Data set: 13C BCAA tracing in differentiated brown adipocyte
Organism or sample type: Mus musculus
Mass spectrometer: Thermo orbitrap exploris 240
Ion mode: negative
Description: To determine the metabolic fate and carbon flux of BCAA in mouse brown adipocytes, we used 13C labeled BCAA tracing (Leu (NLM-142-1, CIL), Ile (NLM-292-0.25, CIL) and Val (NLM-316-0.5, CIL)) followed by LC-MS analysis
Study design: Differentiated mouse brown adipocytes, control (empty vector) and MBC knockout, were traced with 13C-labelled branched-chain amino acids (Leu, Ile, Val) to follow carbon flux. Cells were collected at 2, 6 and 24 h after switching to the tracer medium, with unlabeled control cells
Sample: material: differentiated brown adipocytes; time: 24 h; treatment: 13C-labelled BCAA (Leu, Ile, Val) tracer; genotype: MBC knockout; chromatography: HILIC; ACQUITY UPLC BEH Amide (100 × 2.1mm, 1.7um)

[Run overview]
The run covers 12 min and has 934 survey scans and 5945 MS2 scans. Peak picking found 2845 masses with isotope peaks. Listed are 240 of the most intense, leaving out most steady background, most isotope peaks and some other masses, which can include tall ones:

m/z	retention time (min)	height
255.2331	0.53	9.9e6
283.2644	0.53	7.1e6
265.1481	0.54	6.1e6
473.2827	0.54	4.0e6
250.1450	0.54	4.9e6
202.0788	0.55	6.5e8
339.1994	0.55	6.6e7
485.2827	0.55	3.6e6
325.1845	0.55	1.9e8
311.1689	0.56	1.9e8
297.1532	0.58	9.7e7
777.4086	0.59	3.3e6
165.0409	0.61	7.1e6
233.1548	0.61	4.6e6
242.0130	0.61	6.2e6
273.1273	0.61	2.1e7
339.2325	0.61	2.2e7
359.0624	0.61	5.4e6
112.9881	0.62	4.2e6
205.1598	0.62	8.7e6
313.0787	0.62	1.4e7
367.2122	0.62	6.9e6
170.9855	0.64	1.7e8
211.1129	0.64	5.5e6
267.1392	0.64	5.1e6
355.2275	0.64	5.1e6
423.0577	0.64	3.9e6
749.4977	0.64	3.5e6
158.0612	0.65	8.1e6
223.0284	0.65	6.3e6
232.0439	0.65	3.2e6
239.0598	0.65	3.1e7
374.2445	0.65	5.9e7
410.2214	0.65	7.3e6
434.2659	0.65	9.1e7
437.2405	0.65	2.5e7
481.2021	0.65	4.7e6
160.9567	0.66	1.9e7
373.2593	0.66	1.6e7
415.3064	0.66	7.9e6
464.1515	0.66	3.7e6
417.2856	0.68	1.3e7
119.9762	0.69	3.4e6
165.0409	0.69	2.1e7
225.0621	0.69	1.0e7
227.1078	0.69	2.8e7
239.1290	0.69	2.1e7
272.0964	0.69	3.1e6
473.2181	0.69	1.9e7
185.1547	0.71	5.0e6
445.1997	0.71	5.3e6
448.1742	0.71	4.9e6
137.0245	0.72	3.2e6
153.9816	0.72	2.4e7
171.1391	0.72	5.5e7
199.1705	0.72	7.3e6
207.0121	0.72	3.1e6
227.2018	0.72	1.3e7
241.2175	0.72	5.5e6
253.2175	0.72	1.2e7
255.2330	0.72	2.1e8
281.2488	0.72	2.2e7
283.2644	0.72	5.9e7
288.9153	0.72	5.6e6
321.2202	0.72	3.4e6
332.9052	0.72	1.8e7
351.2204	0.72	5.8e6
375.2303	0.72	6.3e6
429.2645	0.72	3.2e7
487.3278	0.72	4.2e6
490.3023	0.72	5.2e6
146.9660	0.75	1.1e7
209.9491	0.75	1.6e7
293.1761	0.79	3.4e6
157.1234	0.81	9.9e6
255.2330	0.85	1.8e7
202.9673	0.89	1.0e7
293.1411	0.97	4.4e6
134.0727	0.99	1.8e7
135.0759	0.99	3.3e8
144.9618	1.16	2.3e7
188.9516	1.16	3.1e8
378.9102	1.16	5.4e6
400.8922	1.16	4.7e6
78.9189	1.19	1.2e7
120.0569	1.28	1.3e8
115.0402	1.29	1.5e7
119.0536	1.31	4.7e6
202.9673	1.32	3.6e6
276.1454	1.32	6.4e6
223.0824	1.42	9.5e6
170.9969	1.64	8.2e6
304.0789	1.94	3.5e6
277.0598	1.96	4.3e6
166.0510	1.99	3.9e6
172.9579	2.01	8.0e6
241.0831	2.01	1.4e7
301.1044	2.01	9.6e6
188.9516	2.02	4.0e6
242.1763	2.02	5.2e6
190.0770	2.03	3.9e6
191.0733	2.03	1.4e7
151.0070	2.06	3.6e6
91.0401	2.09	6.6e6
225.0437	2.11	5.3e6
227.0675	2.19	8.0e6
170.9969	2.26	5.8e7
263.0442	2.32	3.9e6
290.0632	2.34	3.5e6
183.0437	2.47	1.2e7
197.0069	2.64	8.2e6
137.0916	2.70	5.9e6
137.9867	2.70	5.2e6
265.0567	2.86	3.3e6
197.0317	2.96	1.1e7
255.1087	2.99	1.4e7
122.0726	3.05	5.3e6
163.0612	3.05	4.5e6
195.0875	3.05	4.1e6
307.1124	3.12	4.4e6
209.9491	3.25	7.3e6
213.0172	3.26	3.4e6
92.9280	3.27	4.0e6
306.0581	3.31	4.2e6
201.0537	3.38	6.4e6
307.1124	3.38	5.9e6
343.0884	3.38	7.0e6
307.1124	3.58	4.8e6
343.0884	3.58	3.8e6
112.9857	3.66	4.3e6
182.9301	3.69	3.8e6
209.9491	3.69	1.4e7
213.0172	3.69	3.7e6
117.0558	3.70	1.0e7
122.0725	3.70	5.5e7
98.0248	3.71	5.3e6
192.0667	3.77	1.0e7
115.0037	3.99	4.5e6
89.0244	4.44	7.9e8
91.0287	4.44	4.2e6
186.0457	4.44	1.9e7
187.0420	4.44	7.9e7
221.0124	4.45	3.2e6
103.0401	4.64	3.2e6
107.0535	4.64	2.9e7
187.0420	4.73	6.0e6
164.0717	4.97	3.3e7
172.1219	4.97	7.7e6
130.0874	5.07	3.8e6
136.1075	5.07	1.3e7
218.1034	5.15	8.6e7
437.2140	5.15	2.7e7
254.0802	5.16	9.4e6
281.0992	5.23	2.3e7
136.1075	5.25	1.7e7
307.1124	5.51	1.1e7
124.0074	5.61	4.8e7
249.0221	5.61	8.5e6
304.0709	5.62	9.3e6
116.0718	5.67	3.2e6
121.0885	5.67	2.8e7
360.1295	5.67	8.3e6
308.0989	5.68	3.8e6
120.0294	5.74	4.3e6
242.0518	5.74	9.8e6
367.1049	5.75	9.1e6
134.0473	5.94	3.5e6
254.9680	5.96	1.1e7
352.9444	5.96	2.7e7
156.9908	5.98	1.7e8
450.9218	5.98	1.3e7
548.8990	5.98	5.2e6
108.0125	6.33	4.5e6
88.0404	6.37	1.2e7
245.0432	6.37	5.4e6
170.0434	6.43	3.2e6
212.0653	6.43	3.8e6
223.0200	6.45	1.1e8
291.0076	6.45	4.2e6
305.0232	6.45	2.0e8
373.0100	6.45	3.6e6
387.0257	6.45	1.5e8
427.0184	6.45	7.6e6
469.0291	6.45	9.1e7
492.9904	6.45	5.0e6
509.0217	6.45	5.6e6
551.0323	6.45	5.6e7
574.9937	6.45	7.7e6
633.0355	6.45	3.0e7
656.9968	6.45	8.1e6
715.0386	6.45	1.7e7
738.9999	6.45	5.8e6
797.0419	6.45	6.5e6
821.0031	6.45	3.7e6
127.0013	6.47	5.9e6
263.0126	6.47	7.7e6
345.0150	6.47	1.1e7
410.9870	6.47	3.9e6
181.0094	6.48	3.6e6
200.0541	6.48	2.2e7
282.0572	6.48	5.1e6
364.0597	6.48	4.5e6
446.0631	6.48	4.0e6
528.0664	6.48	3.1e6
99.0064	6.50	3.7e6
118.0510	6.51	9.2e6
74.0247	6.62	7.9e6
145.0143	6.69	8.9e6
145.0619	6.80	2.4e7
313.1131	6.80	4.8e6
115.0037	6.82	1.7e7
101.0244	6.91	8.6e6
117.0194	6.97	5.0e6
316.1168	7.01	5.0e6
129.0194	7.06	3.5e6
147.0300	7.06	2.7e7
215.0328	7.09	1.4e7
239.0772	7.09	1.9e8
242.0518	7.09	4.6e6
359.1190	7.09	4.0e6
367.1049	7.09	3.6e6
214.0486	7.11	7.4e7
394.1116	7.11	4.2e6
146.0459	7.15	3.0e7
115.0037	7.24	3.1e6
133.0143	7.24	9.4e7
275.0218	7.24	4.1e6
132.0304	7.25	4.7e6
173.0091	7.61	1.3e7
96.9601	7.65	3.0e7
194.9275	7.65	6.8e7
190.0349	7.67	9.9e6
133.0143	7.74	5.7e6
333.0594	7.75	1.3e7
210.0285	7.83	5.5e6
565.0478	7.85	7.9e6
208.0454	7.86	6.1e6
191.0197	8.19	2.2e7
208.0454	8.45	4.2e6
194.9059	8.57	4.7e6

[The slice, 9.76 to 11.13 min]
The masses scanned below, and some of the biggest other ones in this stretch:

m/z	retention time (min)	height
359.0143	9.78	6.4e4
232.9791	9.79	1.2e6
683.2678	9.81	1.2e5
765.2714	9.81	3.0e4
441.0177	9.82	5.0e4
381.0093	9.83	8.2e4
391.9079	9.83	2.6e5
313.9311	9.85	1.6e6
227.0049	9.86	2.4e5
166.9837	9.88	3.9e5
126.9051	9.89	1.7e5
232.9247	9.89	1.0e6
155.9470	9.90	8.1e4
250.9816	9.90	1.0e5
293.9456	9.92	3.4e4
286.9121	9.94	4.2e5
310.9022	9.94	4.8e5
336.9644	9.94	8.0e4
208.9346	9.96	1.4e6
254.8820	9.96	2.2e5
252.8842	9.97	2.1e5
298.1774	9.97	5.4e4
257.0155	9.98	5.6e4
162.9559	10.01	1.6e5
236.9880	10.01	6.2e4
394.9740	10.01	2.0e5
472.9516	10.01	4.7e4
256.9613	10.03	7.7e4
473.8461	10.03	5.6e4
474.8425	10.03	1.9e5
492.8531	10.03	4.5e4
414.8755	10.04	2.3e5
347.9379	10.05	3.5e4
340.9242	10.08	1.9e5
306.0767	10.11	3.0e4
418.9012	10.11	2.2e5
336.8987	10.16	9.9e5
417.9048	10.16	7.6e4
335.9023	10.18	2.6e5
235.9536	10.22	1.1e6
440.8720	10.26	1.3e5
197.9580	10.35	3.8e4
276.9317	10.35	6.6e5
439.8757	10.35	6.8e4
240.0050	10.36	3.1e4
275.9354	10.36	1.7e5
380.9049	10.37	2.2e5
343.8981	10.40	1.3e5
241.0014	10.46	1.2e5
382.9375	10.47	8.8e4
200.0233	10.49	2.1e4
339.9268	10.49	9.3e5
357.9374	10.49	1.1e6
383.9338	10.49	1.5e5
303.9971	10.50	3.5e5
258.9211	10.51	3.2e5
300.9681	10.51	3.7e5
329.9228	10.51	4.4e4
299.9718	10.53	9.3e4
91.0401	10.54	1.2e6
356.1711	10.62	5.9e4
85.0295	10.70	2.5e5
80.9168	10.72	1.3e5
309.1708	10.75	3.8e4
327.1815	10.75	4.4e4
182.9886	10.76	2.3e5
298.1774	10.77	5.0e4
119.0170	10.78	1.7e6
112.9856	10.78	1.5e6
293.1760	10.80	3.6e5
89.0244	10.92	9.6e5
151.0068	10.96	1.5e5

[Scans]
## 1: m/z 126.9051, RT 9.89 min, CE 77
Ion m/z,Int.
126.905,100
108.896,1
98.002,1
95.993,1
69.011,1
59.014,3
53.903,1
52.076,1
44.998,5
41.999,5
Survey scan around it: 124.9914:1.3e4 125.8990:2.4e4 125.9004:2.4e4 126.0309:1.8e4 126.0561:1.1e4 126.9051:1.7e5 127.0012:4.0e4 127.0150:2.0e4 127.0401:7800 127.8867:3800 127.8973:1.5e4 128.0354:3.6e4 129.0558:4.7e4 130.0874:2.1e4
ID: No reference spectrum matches. No confident formula. Neutral losses: H2O to 108.896.

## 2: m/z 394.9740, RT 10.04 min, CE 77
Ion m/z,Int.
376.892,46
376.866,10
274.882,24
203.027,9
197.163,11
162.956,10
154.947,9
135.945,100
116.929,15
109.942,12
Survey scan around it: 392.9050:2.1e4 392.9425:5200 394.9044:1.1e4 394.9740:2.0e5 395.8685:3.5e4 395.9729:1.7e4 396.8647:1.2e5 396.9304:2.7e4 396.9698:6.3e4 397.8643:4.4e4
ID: Reads as inorganic or metal-containing ion.

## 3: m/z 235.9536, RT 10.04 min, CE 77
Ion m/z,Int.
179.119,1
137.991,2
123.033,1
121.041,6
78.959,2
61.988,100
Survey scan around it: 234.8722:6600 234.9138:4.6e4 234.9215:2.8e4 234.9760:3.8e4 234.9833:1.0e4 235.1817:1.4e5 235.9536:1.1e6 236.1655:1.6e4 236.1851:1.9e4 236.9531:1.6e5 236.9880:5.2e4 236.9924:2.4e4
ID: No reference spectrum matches. Tentative formulas, best first: C5H3ClN3O4S- 0.13.

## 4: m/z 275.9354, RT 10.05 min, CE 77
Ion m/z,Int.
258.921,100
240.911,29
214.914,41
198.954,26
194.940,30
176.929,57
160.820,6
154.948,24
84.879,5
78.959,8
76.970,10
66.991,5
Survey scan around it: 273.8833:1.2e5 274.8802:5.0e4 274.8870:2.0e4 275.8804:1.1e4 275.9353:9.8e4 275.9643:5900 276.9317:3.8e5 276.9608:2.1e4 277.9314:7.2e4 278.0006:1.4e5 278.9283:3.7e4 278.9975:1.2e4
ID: Reads as inorganic or metal-containing ion.

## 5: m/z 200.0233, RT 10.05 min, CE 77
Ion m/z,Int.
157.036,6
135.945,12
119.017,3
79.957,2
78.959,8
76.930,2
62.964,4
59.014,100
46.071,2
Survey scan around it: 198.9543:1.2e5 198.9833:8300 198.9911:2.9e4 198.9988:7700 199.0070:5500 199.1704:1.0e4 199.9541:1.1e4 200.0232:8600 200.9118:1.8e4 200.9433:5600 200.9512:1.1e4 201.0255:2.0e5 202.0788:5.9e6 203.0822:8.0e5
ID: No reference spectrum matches. No confident formula. By mass alone: 59.014 C2H3O2-. The spectrum may be mixed.

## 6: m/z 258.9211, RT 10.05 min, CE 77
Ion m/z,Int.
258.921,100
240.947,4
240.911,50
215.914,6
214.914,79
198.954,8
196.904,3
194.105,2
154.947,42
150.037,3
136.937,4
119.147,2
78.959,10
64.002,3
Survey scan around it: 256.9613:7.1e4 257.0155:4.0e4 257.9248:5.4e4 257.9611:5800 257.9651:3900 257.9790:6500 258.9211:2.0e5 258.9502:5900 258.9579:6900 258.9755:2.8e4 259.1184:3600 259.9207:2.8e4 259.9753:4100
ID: Reads as inorganic or metal-containing ion.

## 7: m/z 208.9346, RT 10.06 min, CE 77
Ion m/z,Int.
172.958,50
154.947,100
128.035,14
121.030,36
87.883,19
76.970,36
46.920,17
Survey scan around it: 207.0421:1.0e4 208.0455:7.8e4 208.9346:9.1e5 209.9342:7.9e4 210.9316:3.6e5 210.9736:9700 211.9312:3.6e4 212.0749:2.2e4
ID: Reads as inorganic or metal-containing ion.

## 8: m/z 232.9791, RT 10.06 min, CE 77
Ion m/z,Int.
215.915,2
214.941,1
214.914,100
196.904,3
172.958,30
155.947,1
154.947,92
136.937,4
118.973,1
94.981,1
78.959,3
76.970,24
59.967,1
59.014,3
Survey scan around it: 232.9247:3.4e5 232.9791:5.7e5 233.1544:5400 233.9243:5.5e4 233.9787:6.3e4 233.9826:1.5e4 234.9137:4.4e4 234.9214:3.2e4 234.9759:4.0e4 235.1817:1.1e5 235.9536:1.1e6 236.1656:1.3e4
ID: Reads as inorganic or metal-containing ion.

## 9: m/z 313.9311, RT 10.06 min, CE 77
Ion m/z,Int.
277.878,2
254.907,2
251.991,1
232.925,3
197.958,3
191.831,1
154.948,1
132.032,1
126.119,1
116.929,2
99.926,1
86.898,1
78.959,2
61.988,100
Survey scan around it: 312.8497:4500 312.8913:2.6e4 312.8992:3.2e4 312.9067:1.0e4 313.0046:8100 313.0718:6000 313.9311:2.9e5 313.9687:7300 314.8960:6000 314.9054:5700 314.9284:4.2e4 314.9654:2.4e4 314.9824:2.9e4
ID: Reads as inorganic or metal-containing ion. This scan alone may not settle the call.

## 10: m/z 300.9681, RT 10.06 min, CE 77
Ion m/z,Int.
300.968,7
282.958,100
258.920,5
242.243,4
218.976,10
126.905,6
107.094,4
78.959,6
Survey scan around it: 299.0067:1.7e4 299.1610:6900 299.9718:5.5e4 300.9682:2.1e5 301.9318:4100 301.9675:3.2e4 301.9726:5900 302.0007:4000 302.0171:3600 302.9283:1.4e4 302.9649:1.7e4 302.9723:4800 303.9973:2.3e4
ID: Reads as inorganic or metal-containing ion.

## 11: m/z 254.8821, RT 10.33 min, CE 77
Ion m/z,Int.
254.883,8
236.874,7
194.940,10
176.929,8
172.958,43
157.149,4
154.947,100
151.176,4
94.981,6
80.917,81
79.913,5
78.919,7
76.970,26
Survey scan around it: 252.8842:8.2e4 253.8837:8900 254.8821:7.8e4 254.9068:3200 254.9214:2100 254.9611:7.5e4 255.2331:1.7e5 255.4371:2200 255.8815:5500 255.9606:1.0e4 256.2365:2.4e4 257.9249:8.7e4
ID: Reads as inorganic or metal-containing ion. The spectrum may be mixed.

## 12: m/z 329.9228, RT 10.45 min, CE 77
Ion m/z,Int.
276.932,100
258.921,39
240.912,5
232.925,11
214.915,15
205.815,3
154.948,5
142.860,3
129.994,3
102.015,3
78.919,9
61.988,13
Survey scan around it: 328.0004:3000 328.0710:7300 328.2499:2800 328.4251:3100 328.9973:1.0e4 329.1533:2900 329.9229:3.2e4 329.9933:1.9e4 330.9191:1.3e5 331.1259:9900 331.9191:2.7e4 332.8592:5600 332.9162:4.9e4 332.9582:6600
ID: Reads as inorganic or metal-containing ion.

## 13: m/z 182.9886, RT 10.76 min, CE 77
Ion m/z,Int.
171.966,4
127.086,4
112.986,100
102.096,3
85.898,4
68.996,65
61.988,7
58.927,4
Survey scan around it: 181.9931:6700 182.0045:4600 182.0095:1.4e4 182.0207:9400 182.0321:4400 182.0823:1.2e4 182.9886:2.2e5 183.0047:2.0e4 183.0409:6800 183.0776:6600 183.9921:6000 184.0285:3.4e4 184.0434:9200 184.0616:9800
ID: Composition C3HF6O2-; not identified further. Class: Organooxygen compounds.
Annotated peaks: m/z 68.996 CF3- (C2HF3O2 lost); m/z 112.986 C2F3O2- (CHF3 lost)

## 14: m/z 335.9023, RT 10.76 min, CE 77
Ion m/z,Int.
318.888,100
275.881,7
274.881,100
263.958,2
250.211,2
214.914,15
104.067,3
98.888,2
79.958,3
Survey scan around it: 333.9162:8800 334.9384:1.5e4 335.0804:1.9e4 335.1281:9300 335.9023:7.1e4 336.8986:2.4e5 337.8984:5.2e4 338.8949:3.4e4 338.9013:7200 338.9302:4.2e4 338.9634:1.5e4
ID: Reads as inorganic or metal-containing ion.

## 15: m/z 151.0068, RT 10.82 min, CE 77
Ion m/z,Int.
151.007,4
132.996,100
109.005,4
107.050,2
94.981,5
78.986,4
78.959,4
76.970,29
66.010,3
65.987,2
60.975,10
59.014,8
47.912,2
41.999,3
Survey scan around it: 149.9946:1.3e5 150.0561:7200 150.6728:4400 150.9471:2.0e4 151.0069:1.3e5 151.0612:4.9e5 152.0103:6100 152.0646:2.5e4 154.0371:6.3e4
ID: Composition C4H7O4S-; not identified further.
Annotated peaks: m/z 59.014 C2H3O2- (C2H4O2S lost); m/z 60.975 CHOS- (C3H6O3 lost); m/z 76.970 CHO2S- (C3H6O2 lost); m/z 94.981 CH3O3S- (C3H4O lost); m/z 132.996 C4H5O3S- (H2O lost); m/z 151.007 C4H7O4S- (precursor)

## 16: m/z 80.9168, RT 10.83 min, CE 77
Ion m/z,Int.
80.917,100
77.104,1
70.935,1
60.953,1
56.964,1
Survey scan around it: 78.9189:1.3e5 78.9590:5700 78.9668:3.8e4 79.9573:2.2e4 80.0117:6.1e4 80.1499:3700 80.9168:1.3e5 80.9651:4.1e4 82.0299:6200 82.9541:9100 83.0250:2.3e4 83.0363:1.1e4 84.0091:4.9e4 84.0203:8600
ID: Reads as inorganic or metal-containing ion.

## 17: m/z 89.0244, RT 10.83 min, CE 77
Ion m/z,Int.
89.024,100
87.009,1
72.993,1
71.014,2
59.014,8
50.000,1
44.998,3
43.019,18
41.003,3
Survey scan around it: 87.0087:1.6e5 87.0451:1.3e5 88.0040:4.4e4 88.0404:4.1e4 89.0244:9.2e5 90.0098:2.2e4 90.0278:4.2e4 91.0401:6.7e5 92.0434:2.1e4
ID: Composition C3H5O3-; not identified further.
Annotated peaks: m/z 41.003 C2HO- (CH4O2 lost); m/z 43.019 C2H3O- (CH2O2 lost); m/z 44.998 CHO2- (C2H4O lost); m/z 59.014 C2H3O2- (CH2O lost); m/z 71.014 C3H3O2- (H2O lost); m/z 72.993 C2HO3- (CH4 lost); m/z 89.024 C3H5O3- (precursor)

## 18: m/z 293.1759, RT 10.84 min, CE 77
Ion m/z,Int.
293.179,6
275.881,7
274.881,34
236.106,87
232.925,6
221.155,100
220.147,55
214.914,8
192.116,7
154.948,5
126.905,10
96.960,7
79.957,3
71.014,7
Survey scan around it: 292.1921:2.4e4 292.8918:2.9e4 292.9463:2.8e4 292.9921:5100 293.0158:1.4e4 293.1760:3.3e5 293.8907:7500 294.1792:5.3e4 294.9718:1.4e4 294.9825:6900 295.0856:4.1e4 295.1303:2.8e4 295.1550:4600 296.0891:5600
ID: Level 2: 6-Gingerol | C17H26O4 | [M-H]- | CCCCCC(O)CC(=O)CCc1ccc(O)c(OC)c1.
Annotated peaks: m/z 71.014 C3H3O2-; m/z 220.147 C14H20O2-•; m/z 221.155 C14H21O2- (C3H4O2 lost); m/z 236.106 C13H16O4-•; m/z 293.179 C17H25O4- (precursor)

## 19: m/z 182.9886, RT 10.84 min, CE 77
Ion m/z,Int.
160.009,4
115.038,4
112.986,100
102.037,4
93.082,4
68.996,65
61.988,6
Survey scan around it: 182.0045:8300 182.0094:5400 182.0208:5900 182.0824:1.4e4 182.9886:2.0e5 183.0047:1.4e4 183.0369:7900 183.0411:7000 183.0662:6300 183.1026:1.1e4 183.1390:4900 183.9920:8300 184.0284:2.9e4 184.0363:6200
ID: Composition C3HF6O2-; not identified further. Class: Organooxygen compounds.
Annotated peaks: m/z 68.996 CF3- (C2HF3O2 lost); m/z 112.986 C2F3O2- (CHF3 lost)

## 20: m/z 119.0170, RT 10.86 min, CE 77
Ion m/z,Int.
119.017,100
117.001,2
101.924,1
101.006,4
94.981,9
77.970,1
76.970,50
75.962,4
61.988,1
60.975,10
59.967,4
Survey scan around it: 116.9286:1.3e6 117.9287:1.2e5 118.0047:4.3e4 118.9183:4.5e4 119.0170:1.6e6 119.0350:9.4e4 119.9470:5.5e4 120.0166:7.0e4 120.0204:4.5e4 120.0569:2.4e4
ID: Ion formula probably C4H7O2S-.
Annotated peaks: m/z 60.975 CHOS- (C3H6O lost); m/z 76.970 CHO2S- (C3H6 lost); m/z 101.006 C4H5OS- (H2O lost); m/z 119.017 C4H7O2S- (precursor)

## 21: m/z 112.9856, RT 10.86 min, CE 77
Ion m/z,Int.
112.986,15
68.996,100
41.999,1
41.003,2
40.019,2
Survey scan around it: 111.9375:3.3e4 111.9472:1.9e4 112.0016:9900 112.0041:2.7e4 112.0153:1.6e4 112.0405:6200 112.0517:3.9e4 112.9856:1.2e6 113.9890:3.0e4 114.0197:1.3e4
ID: Composition C2F3O2-; not identified further. Class: Carboxylic acids and derivatives. Possibly formed in the source.
Annotated peaks: m/z 68.996 CF3- (CO2 lost); m/z 112.986 C2F3O2- (precursor)

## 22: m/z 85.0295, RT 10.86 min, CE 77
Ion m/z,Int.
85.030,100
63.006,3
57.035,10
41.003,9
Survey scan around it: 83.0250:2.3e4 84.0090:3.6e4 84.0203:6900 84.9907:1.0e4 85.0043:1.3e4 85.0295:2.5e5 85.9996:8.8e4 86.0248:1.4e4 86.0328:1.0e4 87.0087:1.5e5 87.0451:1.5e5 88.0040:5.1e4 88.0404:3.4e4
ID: Likely formula C4H6O2 ([M-H]-, ion C4H5O2-).
Annotated peaks: m/z 41.003 C2HO- (C2H4O lost); m/z 57.035 C3H5O- (CO lost); m/z 85.030 C4H5O2- (precursor)
Ranked candidates for C4H6O2 [M-H]-: 11% Methacrylic acid, C=C(C)C(=O)O; 11% CC(=O)C(C)=O; 7% Cyclopropane carboxylic acid, O=C(O)C1CC1; 5% 4-hydroxybut-3-en-2-one, CC(=O)C=CO; 4% Crotonic acid, CC=CC(=O)O; 62% not listed

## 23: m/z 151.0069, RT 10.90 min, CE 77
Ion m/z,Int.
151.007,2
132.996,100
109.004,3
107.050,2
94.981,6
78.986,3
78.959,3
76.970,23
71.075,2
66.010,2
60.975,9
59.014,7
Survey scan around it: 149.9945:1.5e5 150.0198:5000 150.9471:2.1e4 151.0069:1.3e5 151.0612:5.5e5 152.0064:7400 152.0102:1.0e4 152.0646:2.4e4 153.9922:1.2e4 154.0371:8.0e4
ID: Composition C4H7O4S-; not identified further.
Annotated peaks: m/z 59.014 C2H3O2- (C2H4O2S lost); m/z 60.975 CHOS- (C3H6O3 lost); m/z 76.970 CHO2S- (C3H6O2 lost); m/z 94.981 CH3O3S- (C3H4O lost); m/z 132.996 C4H5O3S- (H2O lost); m/z 151.007 C4H7O4S- (precursor)

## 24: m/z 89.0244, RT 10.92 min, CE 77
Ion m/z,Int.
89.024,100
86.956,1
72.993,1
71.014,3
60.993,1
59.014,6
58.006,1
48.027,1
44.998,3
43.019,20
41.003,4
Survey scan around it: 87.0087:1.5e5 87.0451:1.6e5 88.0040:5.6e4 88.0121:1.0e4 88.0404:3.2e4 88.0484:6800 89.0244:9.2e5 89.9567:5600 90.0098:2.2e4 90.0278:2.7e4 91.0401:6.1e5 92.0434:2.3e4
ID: Composition C3H5O3-; not identified further.
Annotated peaks: m/z 41.003 C2HO- (CH4O2 lost); m/z 43.019 C2H3O- (CH2O2 lost); m/z 44.998 CHO2- (C2H4O lost); m/z 59.014 C2H3O2- (CH2O lost); m/z 60.993 CHO3- (C2H4 lost); m/z 71.014 C3H3O2- (H2O lost); m/z 72.993 C2HO3- (CH4 lost); m/z 89.024 C3H5O3- (precursor)

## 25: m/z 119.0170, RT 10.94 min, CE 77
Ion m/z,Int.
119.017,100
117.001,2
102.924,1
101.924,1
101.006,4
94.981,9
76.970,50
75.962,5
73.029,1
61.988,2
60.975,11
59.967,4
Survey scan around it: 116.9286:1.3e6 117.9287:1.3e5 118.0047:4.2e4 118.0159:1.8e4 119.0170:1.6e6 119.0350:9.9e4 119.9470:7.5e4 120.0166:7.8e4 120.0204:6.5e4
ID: Ion formula probably C4H7O2S-. Class: Sulfonyls.
Annotated peaks: m/z 60.975 CHOS- (C3H6O lost); m/z 76.970 CHO2S- (C3H6 lost); m/z 101.006 C4H5OS- (H2O lost); m/z 119.017 C4H7O2S- (precursor)

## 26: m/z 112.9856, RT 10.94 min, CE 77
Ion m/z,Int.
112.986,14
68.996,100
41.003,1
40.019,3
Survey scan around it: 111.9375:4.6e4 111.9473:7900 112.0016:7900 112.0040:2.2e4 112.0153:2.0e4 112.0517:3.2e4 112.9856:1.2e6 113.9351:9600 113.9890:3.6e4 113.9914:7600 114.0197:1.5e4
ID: Composition C2F3O2-; not identified further. Class: Carboxylic acids and derivatives. Possibly formed in the source.
Annotated peaks: m/z 68.996 CF3- (CO2 lost); m/z 112.986 C2F3O2- (precursor)

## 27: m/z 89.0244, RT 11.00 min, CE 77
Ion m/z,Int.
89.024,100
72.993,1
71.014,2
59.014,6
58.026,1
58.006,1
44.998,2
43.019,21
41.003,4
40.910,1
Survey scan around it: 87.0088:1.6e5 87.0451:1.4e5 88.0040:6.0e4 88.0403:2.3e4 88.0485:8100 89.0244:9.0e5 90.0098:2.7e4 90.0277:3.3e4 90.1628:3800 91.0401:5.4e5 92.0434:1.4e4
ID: Composition C3H5O3-; not identified further.
Annotated peaks: m/z 41.003 C2HO- (CH4O2 lost); m/z 43.019 C2H3O- (CH2O2 lost); m/z 44.998 CHO2- (C2H4O lost); m/z 59.014 C2H3O2- (CH2O lost); m/z 71.014 C3H3O2- (H2O lost); m/z 72.993 C2HO3- (CH4 lost); m/z 89.024 C3H5O3- (precursor)

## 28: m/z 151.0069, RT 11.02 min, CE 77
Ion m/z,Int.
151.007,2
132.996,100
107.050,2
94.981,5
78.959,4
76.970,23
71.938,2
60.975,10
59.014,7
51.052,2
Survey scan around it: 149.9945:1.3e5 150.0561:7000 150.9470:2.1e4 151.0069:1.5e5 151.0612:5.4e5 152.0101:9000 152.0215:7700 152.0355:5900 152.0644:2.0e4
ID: Composition C4H7O4S-; not identified further.
Annotated peaks: m/z 59.014 C2H3O2- (C2H4O2S lost); m/z 60.975 CHOS- (C3H6O3 lost); m/z 76.970 CHO2S- (C3H6O2 lost); m/z 94.981 CH3O3S- (C3H4O lost); m/z 132.996 C4H5O3S- (H2O lost); m/z 151.007 C4H7O4S- (precursor)

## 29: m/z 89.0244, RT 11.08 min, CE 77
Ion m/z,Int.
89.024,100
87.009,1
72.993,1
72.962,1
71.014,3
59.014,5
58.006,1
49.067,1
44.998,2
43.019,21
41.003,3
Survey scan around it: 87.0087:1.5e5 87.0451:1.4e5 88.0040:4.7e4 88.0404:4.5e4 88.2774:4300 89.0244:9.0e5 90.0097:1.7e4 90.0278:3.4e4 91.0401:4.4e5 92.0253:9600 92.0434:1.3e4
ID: C3H6O3, seen as [M-H]-. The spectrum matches Lactic acid, C(C)(O)C(=O)O (MSI level 2). No standard was run, so an isomer is possible. (Organic acids and derivatives / Hydroxy acids and derivatives).
Annotated peaks: m/z 41.003 C2HO- (CH4O2 lost); m/z 43.019 C2H3O- (CH2O2 lost); m/z 44.998 CHO2- (C2H4O lost); m/z 71.014 C3H3O2- (H2O lost); m/z 89.024 C3H5O3- (precursor)

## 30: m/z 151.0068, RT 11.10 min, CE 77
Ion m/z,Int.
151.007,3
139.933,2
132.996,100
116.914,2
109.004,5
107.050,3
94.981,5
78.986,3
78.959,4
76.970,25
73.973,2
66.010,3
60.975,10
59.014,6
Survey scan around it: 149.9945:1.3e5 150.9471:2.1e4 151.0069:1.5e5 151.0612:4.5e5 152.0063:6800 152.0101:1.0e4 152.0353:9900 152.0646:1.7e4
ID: Composition C4H7O4S-; not identified further.
Annotated peaks: m/z 59.014 C2H3O2- (C2H4O2S lost); m/z 60.975 CHOS- (C3H6O3 lost); m/z 76.970 CHO2S- (C3H6O2 lost); m/z 94.981 CH3O3S- (C3H4O lost); m/z 132.996 C4H5O3S- (H2O lost); m/z 151.007 C4H7O4S- (precursor)

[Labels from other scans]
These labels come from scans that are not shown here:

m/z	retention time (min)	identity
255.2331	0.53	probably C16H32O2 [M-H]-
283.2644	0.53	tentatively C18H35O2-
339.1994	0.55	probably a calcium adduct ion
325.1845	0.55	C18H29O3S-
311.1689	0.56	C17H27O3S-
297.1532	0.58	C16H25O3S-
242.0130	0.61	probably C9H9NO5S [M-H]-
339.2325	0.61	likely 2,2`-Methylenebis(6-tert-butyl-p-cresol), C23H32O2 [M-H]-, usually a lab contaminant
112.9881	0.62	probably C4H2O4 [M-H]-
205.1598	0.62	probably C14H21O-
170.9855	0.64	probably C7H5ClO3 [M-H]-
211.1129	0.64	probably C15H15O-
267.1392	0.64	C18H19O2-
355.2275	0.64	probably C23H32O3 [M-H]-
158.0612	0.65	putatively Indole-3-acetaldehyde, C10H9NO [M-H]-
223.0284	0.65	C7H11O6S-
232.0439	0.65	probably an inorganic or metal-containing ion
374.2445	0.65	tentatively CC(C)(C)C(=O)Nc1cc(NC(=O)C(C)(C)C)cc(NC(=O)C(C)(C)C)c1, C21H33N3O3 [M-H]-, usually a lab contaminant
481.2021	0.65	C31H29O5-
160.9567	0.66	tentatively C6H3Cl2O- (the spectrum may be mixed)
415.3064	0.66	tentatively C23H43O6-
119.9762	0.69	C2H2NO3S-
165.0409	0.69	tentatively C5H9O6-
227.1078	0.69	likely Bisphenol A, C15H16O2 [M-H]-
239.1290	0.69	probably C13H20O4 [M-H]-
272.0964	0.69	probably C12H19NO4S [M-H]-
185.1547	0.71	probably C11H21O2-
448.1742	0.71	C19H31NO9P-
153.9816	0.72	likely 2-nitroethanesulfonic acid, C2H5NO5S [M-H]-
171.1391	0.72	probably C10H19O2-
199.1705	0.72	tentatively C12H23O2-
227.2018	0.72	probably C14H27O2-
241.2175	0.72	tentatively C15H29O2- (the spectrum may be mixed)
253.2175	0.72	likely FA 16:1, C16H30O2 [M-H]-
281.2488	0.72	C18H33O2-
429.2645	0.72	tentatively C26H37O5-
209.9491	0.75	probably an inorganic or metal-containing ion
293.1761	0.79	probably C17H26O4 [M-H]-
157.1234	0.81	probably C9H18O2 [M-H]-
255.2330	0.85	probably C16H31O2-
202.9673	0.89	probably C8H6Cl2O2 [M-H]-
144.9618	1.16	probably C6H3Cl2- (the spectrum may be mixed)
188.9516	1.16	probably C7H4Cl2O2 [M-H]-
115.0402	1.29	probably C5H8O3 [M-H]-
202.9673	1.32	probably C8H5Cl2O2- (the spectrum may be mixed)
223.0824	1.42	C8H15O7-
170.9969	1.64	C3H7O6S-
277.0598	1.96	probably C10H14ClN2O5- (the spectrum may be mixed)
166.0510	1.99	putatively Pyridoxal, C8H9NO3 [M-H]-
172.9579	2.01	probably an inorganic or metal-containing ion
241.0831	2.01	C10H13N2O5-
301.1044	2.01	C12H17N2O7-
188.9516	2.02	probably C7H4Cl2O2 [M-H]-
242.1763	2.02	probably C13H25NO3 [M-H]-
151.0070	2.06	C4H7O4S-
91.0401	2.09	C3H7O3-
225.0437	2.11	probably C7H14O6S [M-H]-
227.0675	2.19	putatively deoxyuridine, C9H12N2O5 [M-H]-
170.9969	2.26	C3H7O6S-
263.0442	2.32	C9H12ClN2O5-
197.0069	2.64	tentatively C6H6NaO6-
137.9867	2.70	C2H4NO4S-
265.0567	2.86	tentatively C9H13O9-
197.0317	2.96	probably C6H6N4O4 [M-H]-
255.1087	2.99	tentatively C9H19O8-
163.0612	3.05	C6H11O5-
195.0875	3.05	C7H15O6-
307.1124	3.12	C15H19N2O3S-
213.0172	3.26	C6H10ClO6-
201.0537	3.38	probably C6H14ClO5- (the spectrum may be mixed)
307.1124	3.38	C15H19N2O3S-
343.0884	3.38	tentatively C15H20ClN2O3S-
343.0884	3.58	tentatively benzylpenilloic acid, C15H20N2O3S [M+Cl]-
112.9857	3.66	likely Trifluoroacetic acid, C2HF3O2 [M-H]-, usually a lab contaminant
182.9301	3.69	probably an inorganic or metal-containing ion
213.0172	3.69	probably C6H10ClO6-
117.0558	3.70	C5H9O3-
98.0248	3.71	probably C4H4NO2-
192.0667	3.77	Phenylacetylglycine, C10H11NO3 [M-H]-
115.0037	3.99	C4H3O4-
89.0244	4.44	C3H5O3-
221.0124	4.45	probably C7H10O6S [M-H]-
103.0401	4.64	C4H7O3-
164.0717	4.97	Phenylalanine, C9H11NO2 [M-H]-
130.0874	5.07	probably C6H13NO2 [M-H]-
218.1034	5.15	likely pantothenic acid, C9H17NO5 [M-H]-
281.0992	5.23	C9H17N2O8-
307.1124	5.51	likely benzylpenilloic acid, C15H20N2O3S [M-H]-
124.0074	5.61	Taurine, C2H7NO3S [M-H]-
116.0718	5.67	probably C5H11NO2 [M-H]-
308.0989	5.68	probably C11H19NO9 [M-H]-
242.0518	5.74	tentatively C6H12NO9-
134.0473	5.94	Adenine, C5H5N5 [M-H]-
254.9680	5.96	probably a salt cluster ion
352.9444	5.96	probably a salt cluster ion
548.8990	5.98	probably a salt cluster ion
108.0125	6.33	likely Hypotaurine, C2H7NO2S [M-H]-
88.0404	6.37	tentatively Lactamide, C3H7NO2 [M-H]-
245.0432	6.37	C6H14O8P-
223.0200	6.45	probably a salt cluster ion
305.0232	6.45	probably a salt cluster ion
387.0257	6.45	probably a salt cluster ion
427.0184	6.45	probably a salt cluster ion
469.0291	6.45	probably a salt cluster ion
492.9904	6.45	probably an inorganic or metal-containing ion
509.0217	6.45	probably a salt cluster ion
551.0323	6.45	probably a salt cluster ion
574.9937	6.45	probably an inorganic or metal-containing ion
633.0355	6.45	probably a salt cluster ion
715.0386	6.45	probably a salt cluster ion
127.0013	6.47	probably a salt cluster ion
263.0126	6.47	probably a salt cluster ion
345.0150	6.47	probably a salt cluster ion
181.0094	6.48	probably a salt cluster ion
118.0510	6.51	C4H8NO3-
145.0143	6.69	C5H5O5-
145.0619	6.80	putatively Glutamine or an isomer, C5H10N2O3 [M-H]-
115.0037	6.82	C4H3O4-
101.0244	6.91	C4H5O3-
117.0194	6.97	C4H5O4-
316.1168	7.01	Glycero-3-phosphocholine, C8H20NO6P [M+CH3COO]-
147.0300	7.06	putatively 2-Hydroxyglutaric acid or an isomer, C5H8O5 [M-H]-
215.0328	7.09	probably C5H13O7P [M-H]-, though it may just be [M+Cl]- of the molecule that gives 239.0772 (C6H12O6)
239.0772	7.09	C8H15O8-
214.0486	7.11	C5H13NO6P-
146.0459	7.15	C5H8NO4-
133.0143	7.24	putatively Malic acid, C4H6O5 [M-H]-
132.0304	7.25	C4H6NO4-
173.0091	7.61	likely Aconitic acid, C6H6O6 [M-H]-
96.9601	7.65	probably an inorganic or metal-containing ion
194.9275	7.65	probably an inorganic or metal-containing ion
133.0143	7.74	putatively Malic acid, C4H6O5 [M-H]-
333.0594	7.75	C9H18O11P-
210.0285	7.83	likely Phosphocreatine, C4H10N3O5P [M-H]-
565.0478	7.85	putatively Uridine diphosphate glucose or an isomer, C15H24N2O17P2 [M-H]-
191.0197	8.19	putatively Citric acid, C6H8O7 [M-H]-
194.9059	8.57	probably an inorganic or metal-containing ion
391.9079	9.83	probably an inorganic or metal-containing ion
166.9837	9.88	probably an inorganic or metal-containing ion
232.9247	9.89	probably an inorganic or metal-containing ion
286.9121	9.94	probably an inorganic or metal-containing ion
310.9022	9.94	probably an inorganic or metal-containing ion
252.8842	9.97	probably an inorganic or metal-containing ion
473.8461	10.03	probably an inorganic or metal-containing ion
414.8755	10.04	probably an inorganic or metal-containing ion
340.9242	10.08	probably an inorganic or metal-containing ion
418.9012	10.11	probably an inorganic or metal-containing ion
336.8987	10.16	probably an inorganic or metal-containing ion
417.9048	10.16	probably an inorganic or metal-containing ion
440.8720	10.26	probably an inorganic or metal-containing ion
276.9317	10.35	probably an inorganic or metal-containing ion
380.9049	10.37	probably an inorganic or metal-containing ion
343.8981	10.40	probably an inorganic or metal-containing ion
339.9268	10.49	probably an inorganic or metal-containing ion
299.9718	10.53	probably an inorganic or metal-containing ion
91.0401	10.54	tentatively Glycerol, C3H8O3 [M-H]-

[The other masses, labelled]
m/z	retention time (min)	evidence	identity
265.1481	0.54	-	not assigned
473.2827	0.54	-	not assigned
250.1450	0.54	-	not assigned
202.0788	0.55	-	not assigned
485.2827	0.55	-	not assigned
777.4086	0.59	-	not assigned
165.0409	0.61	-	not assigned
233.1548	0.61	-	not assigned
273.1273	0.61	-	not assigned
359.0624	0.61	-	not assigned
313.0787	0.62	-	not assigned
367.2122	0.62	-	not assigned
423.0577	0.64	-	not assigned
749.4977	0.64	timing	probably [2M-H]- of the molecule that gives 374.2445 (C21H33N3O3), usually a lab contaminant
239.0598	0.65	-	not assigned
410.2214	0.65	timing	probably [M+Cl]- of the molecule that gives 374.2445 (C21H33N3O3), usually a lab contaminant
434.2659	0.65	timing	probably [M+CH3COO]- of the molecule that gives 374.2445 (C21H33N3O3), usually a lab contaminant
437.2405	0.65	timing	probably [M+NO3]- of the molecule that gives 374.2445 (C21H33N3O3), usually a lab contaminant
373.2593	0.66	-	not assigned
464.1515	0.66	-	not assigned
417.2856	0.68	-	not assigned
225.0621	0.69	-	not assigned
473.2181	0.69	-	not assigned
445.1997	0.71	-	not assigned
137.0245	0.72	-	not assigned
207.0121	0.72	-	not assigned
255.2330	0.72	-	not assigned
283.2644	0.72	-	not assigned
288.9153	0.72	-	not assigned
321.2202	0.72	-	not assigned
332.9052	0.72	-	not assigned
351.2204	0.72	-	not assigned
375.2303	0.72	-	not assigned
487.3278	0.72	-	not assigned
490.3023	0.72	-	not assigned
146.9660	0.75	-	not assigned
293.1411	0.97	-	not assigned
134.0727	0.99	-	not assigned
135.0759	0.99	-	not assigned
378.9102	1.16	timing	probably [2M-H]- of the molecule that gives 188.9516 (C7H4Cl2O2)
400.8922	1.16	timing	probably [2M+Na-2H]- of the molecule that gives 188.9516 (C7H4Cl2O2)
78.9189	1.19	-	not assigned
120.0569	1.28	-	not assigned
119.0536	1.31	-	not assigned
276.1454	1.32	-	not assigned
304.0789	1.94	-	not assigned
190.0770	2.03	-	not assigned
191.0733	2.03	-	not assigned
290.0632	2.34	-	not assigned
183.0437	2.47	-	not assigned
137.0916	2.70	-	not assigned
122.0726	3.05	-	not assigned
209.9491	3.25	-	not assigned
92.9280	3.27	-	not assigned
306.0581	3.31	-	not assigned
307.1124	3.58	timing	probably [M-H]- of the molecule that gives 343.0884 (tentatively benzylpenilloic acid)
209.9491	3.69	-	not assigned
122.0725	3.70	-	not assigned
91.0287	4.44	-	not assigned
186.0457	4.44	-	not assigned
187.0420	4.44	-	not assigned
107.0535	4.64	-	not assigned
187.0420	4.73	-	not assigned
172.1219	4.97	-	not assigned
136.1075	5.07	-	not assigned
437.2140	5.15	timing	probably [2M-H]- of the molecule that gives 218.1034 (likely pantothenic acid)
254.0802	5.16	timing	probably [M+Cl]- of the molecule that gives 218.1034 (likely pantothenic acid)
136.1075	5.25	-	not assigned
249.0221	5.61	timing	probably [2M-H]- of the molecule that gives 124.0074 (Taurine)
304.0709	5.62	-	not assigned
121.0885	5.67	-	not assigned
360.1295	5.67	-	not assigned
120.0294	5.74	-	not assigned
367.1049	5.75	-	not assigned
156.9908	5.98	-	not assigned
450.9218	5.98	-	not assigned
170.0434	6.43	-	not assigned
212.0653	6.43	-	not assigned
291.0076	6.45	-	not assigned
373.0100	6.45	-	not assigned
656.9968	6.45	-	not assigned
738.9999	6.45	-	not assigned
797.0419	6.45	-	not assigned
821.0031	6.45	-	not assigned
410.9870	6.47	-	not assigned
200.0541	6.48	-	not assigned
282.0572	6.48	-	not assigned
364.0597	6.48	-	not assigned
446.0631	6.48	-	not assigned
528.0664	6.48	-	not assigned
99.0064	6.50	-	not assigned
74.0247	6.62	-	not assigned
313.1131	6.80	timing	probably [2M+Na-2H]- of the molecule that gives 145.0619 (putatively Glutamine or an isomer)
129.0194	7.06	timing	probably [M-H-H2O]- of the molecule that gives 147.0300 (putatively 2-Hydroxyglutaric acid or an isomer)
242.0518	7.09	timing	probably [M+NO3]- of the molecule that gives 239.0772 (C6H12O6)
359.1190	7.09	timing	probably [2M-H]- of the molecule that gives 239.0772 (C6H12O6)
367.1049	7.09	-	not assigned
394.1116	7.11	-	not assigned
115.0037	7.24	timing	probably [M-H-H2O]- of the molecule that gives 133.0143 (putatively Malic acid)
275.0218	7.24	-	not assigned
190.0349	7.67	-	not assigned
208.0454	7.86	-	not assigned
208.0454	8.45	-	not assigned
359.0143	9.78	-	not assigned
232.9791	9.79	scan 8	probably an inorganic or metal-containing ion
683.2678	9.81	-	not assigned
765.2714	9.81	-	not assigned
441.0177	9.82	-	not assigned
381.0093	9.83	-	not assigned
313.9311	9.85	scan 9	probably an inorganic or metal-containing ion
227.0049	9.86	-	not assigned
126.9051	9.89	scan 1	not assigned
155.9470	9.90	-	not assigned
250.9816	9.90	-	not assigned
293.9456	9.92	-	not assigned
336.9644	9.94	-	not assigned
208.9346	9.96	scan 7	probably an inorganic or metal-containing ion
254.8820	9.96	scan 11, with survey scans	probably an isotope peak of 252.8842
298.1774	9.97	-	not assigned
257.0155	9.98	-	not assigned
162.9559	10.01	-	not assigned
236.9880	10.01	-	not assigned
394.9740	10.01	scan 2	probably an inorganic or metal-containing ion
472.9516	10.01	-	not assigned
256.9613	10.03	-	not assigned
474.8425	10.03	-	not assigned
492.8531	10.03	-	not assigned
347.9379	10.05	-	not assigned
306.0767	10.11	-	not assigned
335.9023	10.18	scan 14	probably an inorganic or metal-containing ion
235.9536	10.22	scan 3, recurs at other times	not assigned (perhaps background, or a peak's tail)
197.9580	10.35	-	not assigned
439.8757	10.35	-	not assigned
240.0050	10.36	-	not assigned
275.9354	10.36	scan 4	probably an inorganic or metal-containing ion
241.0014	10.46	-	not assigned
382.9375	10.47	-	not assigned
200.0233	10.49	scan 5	not assigned
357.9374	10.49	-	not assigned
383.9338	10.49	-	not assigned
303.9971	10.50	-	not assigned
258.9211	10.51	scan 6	probably an inorganic or metal-containing ion
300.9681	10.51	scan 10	probably an inorganic or metal-containing ion
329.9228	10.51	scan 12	probably an inorganic or metal-containing ion
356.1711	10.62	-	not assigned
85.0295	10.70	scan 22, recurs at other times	probably C4H6O2 [M-H]- (perhaps background, or a peak's tail)
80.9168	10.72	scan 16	probably an inorganic or metal-containing ion
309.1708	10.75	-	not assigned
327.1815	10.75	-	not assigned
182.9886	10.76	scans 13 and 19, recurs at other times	C3HF6O2- (perhaps background, or a peak's tail)
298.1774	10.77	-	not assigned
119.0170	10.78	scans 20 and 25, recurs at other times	tentatively C4H7O2S- (perhaps background, or a peak's tail)
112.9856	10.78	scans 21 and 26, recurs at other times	C2F3O2- (perhaps background, or a peak's tail)
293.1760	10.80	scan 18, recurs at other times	putatively 6-Gingerol, C17H26O4 [M-H]- (perhaps background, or a peak's tail)
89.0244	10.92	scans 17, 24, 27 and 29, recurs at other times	putatively Lactic acid, C3H6O3 [M-H]- (perhaps background, or a peak's tail)
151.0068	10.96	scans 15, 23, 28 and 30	C4H7O4S-

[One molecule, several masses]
- At 0.65 min, 5 masses probably come from one molecule, tentatively CC(C)(C)C(=O)Nc1cc(NC(=O)C(C)(C)C)cc(NC(=O)C(C)(C)C)c1 (C21H33N3O3), usually a lab contaminant: 374.2445 [M-H]-, 434.2659 [M+CH3COO]-, 410.2214 [M+Cl]-, 437.2405 [M+NO3]- and 749.4977 [2M-H]-.
- At 1.16 min, 3 masses probably come from one molecule, C7H4Cl2O2: 188.9516 [M-H]-, 378.9102 [2M-H]- and 400.8922 [2M+Na-2H]-.
- At 3.58 min, 2 masses probably come from one molecule, tentatively benzylpenilloic acid (C15H20N2O3S): 343.0884 [M+Cl]- and 307.1124 [M-H]-.
- At 5.15 min, 3 masses probably come from one molecule, likely pantothenic acid (C9H17NO5): 218.1034 [M-H]-, 254.0802 [M+Cl]- and 437.2140 [2M-H]-.
- At 5.61 min, 2 masses probably come from one molecule, Taurine (C2H7NO3S): 124.0074 [M-H]- and 249.0221 [2M-H]-.
- At 6.80 min, 2 masses probably come from one molecule, putatively Glutamine or an isomer (C5H10N2O3): 145.0619 [M-H]- and 313.1131 [2M+Na-2H]-.
- At 7.06 min, 2 masses probably come from one molecule, putatively 2-Hydroxyglutaric acid or an isomer (C5H8O5): 147.0300 [M-H]- and 129.0194 [M-H-H2O]-.
- At 7.09 min, 3 masses probably come from one molecule, C6H12O6: 239.0772 [M+CH3COO]-, 242.0518 [M+NO3]- and 359.1190 [2M-H]-.
- At 7.24 min, 2 masses probably come from one molecule, putatively Malic acid (C4H6O5): 133.0143 [M-H]- and 115.0037 [M-H-H2O]-.